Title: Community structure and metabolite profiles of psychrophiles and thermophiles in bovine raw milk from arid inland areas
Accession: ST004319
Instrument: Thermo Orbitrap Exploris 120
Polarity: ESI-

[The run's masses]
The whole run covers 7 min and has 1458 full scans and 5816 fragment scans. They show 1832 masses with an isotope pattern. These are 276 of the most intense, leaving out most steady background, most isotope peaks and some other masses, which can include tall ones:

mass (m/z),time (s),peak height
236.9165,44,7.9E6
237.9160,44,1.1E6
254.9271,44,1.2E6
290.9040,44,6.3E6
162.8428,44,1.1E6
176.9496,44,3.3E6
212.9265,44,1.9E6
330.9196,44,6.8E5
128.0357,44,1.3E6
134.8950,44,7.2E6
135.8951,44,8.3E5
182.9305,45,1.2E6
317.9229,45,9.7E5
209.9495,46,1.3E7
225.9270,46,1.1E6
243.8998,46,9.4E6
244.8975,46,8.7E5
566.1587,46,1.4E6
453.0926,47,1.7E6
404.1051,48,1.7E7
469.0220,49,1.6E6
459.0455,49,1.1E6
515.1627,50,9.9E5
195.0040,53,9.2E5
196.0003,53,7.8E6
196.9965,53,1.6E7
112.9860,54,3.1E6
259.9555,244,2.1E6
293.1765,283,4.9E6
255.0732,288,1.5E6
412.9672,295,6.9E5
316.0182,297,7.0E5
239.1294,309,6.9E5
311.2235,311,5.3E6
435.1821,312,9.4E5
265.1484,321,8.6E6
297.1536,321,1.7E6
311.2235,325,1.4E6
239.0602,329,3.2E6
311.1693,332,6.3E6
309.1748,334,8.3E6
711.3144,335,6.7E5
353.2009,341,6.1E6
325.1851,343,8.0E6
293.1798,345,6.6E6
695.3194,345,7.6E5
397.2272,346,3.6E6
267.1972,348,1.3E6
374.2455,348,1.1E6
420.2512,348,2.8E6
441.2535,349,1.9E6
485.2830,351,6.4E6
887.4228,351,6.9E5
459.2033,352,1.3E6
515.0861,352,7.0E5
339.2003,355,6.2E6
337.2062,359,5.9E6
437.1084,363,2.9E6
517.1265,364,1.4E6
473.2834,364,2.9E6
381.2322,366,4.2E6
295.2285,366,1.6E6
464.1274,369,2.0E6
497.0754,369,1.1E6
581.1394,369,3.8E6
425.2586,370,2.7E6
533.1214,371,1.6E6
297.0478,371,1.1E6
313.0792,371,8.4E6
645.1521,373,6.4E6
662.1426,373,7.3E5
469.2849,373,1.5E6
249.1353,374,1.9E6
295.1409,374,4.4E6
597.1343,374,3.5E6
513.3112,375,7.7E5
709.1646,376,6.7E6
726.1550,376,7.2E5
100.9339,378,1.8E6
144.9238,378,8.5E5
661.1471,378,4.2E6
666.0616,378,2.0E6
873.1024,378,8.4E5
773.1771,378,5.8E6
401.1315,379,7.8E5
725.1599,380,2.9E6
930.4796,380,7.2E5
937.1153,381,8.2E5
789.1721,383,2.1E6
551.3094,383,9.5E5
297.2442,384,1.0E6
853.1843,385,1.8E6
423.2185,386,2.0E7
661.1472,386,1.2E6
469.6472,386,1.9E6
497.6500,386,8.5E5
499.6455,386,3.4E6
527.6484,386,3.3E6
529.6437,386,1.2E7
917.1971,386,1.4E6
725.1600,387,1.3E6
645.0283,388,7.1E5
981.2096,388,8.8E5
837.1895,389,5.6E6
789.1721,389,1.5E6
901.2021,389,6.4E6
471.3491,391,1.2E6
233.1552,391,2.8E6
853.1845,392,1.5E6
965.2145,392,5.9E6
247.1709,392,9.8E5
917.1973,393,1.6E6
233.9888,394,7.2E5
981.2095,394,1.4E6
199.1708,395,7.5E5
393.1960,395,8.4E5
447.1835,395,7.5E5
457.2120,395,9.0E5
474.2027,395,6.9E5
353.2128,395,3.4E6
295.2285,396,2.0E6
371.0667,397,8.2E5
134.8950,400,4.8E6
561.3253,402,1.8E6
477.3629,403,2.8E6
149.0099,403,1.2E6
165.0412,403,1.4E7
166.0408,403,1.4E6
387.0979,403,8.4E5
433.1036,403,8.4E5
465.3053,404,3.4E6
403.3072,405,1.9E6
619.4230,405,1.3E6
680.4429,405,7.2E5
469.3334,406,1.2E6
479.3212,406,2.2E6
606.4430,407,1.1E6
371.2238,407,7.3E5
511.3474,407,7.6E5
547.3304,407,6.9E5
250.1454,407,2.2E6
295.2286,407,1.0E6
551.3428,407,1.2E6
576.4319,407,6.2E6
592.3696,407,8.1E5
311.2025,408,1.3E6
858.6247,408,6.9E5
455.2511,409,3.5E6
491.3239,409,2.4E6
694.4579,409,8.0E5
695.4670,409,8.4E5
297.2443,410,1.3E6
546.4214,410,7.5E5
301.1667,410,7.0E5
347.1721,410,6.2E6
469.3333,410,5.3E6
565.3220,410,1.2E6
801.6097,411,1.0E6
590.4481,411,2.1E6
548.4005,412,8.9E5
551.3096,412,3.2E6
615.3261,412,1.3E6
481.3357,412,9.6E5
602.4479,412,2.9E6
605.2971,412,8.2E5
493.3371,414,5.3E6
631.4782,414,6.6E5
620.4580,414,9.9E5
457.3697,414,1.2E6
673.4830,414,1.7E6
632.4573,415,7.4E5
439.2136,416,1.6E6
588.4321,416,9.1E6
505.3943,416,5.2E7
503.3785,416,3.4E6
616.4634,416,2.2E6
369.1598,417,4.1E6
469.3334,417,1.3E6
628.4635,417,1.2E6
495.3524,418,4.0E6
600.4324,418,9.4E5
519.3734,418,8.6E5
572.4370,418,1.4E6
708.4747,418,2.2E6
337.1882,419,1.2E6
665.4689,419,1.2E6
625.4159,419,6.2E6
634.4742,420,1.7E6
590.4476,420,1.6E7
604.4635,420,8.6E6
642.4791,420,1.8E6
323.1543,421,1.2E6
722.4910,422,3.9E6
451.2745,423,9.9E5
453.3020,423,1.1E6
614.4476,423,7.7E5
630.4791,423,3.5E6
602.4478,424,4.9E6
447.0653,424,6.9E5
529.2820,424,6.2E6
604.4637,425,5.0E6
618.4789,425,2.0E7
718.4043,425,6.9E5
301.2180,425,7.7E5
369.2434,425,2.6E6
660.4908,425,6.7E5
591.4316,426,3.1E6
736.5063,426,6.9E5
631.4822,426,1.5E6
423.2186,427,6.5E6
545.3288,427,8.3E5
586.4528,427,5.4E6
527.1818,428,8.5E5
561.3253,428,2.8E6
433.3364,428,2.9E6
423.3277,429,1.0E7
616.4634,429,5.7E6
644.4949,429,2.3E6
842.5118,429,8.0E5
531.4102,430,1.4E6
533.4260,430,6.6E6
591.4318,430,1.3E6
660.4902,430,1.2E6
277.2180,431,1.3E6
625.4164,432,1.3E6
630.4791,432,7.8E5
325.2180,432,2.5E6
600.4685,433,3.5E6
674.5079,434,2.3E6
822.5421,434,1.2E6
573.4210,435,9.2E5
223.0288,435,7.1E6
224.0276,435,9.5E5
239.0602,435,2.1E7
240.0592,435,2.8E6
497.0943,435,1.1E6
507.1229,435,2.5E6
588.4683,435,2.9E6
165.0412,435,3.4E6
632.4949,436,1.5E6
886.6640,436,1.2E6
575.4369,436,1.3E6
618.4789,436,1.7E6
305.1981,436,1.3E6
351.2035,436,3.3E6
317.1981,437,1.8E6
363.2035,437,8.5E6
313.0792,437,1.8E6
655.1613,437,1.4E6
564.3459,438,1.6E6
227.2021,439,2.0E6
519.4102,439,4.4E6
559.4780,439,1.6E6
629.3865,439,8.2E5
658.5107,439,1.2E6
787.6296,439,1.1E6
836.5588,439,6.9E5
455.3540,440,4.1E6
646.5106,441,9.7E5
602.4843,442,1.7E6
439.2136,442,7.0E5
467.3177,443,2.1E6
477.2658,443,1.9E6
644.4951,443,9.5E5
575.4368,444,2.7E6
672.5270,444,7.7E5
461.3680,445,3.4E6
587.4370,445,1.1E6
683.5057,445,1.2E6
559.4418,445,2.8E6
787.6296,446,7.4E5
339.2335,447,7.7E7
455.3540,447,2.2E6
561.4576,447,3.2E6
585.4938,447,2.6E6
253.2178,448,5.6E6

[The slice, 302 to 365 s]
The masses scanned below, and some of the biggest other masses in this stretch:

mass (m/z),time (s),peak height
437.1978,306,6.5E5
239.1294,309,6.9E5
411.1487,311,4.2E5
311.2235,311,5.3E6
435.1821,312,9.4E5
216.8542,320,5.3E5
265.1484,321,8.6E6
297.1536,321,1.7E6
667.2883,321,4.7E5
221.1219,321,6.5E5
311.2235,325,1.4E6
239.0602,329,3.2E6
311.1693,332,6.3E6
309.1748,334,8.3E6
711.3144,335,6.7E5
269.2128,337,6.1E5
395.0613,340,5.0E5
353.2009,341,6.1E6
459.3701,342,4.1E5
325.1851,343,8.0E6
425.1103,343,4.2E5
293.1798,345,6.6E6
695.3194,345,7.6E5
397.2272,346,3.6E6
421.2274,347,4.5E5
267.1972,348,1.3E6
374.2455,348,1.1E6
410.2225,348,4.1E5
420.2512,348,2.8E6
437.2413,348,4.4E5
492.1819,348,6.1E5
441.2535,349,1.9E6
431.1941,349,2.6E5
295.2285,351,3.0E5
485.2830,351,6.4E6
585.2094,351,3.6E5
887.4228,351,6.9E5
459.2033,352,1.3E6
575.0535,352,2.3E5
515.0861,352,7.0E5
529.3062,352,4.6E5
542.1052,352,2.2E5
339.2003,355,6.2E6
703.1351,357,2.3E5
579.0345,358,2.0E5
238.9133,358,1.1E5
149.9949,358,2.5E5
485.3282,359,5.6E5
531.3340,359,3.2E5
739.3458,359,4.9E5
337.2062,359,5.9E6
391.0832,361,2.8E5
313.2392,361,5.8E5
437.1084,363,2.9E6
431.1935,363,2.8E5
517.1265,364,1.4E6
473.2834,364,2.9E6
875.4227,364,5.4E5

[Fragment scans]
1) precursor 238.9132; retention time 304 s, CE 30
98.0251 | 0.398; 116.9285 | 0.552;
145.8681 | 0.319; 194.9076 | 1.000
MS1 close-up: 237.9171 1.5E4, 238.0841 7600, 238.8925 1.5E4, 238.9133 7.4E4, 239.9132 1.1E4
Reads as inorganic or metal-containing ion. A better scan would help confirm this.

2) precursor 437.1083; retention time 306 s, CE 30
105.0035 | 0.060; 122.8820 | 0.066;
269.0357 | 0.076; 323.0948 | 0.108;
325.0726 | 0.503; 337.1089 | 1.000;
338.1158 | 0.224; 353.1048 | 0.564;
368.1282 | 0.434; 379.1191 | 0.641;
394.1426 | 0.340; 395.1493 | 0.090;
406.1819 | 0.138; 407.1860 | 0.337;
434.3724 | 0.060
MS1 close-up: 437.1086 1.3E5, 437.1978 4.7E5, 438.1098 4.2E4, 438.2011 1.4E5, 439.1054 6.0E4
Formula candidates: C24H21O6S- 0.30. The spectrum may be mixed.

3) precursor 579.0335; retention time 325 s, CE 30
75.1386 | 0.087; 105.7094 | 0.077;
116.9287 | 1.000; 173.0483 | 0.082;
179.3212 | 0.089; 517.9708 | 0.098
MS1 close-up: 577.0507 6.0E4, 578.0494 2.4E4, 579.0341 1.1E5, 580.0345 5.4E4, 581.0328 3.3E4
Reads as inorganic or metal-containing ion. A better scan would help confirm this.

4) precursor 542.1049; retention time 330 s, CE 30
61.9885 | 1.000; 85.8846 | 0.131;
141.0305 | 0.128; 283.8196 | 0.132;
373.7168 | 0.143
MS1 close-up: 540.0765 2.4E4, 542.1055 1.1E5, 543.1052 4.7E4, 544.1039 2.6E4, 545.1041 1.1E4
Formula candidates: C17H25N3O15P- 0.11.

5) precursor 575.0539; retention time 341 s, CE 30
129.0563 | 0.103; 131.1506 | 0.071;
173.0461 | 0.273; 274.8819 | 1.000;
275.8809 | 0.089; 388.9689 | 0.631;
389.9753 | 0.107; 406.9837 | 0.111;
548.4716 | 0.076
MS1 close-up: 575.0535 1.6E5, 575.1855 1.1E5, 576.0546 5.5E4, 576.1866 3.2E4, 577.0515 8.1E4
Reads as inorganic or metal-containing ion.

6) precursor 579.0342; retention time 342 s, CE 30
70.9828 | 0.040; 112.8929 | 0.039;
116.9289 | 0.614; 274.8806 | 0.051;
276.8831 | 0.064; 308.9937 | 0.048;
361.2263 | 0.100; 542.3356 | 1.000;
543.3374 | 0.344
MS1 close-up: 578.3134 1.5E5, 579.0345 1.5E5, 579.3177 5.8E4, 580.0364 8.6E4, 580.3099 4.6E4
Reads as inorganic or metal-containing ion. A better scan would help confirm this. The spectrum may be mixed.

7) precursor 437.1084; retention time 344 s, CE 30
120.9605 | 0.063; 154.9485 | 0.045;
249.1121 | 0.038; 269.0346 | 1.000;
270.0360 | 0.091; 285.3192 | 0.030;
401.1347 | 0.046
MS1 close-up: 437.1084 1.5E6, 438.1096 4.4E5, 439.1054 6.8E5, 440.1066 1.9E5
Unassigned.

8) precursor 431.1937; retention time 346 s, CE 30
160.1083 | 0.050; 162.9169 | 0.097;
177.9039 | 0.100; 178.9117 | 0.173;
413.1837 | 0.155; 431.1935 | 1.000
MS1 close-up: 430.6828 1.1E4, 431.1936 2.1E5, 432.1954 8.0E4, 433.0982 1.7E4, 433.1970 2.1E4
Losses from the precursor: H2O to 413.1837. Ion formula probably C20H31O10-. A better scan would help confirm this.

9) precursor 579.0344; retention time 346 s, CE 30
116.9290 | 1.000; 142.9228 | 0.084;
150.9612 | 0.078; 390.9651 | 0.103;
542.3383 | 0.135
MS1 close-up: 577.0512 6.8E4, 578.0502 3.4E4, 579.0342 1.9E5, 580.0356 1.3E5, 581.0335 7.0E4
Reads as inorganic or metal-containing ion.

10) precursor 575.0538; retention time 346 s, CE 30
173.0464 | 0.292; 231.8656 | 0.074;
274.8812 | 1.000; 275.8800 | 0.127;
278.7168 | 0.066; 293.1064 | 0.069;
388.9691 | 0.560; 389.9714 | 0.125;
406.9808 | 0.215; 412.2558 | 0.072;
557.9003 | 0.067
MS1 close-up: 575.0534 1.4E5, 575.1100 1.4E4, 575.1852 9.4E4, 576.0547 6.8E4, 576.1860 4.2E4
Reads as inorganic or metal-containing ion.

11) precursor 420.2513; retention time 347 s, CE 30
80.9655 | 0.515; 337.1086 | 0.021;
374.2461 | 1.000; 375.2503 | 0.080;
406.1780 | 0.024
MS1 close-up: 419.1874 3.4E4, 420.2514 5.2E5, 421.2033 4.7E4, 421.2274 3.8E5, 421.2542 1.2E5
Losses from the precursor: CH2O2 to 374.2461. Composition C22H34N3O5-; not identified further. A better scan would help confirm this.

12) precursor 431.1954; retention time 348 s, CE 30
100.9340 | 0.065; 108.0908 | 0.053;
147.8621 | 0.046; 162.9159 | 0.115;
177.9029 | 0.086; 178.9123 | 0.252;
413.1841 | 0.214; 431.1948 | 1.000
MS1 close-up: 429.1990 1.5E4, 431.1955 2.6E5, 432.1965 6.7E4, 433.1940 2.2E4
Losses from the precursor: H2O to 413.1841. Ion formula probably C20H31O10-. A better scan would help confirm this.

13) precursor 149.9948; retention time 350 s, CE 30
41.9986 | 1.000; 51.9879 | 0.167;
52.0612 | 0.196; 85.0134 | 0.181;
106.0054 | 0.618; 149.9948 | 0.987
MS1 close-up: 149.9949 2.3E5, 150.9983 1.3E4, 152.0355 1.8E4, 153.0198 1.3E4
Losses from the precursor: CO2 to 106.0054. Ion formula probably C5N3O3-.

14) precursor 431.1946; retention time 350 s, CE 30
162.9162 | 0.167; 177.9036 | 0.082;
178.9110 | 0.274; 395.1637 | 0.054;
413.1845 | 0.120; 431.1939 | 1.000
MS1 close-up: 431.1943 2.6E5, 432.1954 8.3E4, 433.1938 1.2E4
Losses from the precursor: H2O to 413.1845. Ion formula probably C20H31O10-. A better scan would help confirm this.

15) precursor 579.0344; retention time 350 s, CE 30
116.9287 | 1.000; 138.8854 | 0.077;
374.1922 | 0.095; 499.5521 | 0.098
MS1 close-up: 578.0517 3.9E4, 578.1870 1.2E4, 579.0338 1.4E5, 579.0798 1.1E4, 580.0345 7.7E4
Reads as inorganic or metal-containing ion.

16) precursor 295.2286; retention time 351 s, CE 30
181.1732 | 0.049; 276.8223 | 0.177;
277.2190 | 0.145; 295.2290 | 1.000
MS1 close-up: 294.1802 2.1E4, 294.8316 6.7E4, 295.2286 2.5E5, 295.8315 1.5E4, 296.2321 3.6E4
Losses from the precursor: H2O to 277.2190. Ion C18H31O3-, likely [M-H]- of C18H32O3; structure open.

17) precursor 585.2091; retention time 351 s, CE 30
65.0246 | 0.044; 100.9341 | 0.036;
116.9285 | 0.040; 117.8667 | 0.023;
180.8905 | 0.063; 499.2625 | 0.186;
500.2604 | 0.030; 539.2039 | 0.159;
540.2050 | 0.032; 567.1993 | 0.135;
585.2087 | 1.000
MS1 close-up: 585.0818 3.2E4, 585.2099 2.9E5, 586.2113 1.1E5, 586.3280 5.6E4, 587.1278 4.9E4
Losses from the precursor: H2O to 567.1993, CH2O2 to 539.2039.

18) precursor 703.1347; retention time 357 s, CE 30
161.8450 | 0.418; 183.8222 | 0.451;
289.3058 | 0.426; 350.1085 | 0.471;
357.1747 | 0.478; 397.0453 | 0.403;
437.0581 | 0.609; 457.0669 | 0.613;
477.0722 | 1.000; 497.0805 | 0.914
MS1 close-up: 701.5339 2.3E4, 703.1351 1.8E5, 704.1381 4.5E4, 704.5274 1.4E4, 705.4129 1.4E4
Assigned product ions: 457.0669 C12H19F2O16-, 397.0453 C10H15F2O14-. Formula C26H31F3O19 ([M-H]-), rings plus double bonds: 10. No structure assigned.

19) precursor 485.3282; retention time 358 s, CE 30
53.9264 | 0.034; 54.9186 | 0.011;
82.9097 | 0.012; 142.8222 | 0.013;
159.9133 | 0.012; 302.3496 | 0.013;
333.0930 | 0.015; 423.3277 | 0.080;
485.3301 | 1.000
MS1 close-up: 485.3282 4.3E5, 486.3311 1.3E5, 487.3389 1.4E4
Ion formula probably C30H45O5-.

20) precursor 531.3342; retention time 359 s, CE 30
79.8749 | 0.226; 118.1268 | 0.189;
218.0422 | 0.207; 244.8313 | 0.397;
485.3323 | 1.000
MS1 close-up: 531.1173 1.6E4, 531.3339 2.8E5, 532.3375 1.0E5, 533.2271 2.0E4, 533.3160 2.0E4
Composition C31H47O7-; not identified further.

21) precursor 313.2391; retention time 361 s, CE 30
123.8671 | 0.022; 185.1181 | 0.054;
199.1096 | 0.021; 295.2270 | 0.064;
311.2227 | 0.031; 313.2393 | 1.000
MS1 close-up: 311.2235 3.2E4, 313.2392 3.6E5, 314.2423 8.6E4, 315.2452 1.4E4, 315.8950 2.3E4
Composition C18H33O4-; not identified further. A better scan would help confirm this.

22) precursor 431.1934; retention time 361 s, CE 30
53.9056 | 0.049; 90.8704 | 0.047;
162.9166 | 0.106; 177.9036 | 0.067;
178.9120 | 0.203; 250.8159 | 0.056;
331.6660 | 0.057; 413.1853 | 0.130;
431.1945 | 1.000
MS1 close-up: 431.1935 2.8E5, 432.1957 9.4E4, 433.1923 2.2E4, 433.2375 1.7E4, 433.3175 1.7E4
Ion formula probably C20H31O10-. A better scan would help confirm this.

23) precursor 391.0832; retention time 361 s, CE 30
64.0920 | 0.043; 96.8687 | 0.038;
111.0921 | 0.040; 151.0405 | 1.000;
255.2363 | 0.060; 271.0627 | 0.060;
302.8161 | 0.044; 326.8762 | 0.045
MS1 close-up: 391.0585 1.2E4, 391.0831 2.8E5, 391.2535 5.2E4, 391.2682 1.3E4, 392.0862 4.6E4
Peaks explained: 271.0627 C15H11O5-, 151.0405 C8H7O3-. Ion formula probably C22H15O7-.
Candidates for C22H16O7 [M-H]-, with the chance of each: 0.42 COC(=O)c1ccc(OC(=O)c2ccc(OC(=O)c3ccc(O)cc3)cc2)cc1; 0.58 none of these

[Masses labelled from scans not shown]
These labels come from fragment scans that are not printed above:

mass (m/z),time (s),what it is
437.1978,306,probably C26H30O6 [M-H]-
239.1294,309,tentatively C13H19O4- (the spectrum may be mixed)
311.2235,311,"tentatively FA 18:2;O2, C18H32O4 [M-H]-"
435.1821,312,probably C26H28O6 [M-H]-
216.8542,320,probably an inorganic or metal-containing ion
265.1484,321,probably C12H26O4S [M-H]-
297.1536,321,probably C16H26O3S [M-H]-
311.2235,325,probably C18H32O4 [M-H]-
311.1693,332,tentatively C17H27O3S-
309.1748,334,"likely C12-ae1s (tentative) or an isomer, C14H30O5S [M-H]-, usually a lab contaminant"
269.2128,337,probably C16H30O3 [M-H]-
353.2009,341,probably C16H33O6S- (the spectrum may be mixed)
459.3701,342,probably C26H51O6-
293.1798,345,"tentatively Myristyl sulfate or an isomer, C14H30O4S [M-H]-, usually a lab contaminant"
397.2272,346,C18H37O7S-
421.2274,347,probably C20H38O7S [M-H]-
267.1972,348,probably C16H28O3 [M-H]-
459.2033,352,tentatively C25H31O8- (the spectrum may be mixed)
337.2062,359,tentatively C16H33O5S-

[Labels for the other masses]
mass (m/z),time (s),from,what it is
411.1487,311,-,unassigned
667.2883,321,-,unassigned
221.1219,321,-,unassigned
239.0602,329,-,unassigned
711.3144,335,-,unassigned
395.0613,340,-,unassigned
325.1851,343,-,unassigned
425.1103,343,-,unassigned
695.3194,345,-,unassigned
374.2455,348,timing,probably [M-H]- of the molecule that gives 420.2512 (C21H33N3O3)
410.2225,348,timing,probably [M+Cl]- of the molecule that gives 420.2512 (C21H33N3O3)
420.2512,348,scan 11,"probably C22H34N3O5-, which with 374.2455, 410.2225 and 437.2413 fits [M+HCOO]- of C21H33N3O3"
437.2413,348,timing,probably [M+NO3]- of the molecule that gives 420.2512 (C21H33N3O3)
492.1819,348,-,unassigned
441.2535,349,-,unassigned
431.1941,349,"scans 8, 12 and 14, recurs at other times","tentatively C20H31O10- (perhaps background, or a peak's tail)"
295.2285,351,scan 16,probably C18H32O3 [M-H]-
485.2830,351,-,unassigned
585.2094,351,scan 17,unassigned
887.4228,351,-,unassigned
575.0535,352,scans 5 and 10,probably an inorganic or metal-containing ion
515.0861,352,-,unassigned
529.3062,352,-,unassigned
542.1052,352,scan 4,unassigned
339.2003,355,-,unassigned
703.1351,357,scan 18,probably C26H31F3O19 [M-H]-
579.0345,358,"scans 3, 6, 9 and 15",probably an inorganic or metal-containing ion
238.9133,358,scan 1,probably an inorganic or metal-containing ion
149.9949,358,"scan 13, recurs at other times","tentatively C5N3O3- (perhaps background, or a peak's tail)"
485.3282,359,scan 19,tentatively C30H45O5-
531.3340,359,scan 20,probably C31H47O7-
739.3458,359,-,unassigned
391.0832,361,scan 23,tentatively C22H15O7-
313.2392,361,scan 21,probably C18H33O4-
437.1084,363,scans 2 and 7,unassigned
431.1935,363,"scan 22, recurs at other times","tentatively C20H31O10- (perhaps background, or a peak's tail)"
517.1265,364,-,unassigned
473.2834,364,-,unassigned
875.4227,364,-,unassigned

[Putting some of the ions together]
- At 348 s, 4 masses probably come from one molecule, C21H33N3O3: 420.2512 [M+HCOO]-, 374.2455 [M-H]-, 410.2225 [M+Cl]- and 437.2413 [M+NO3]-.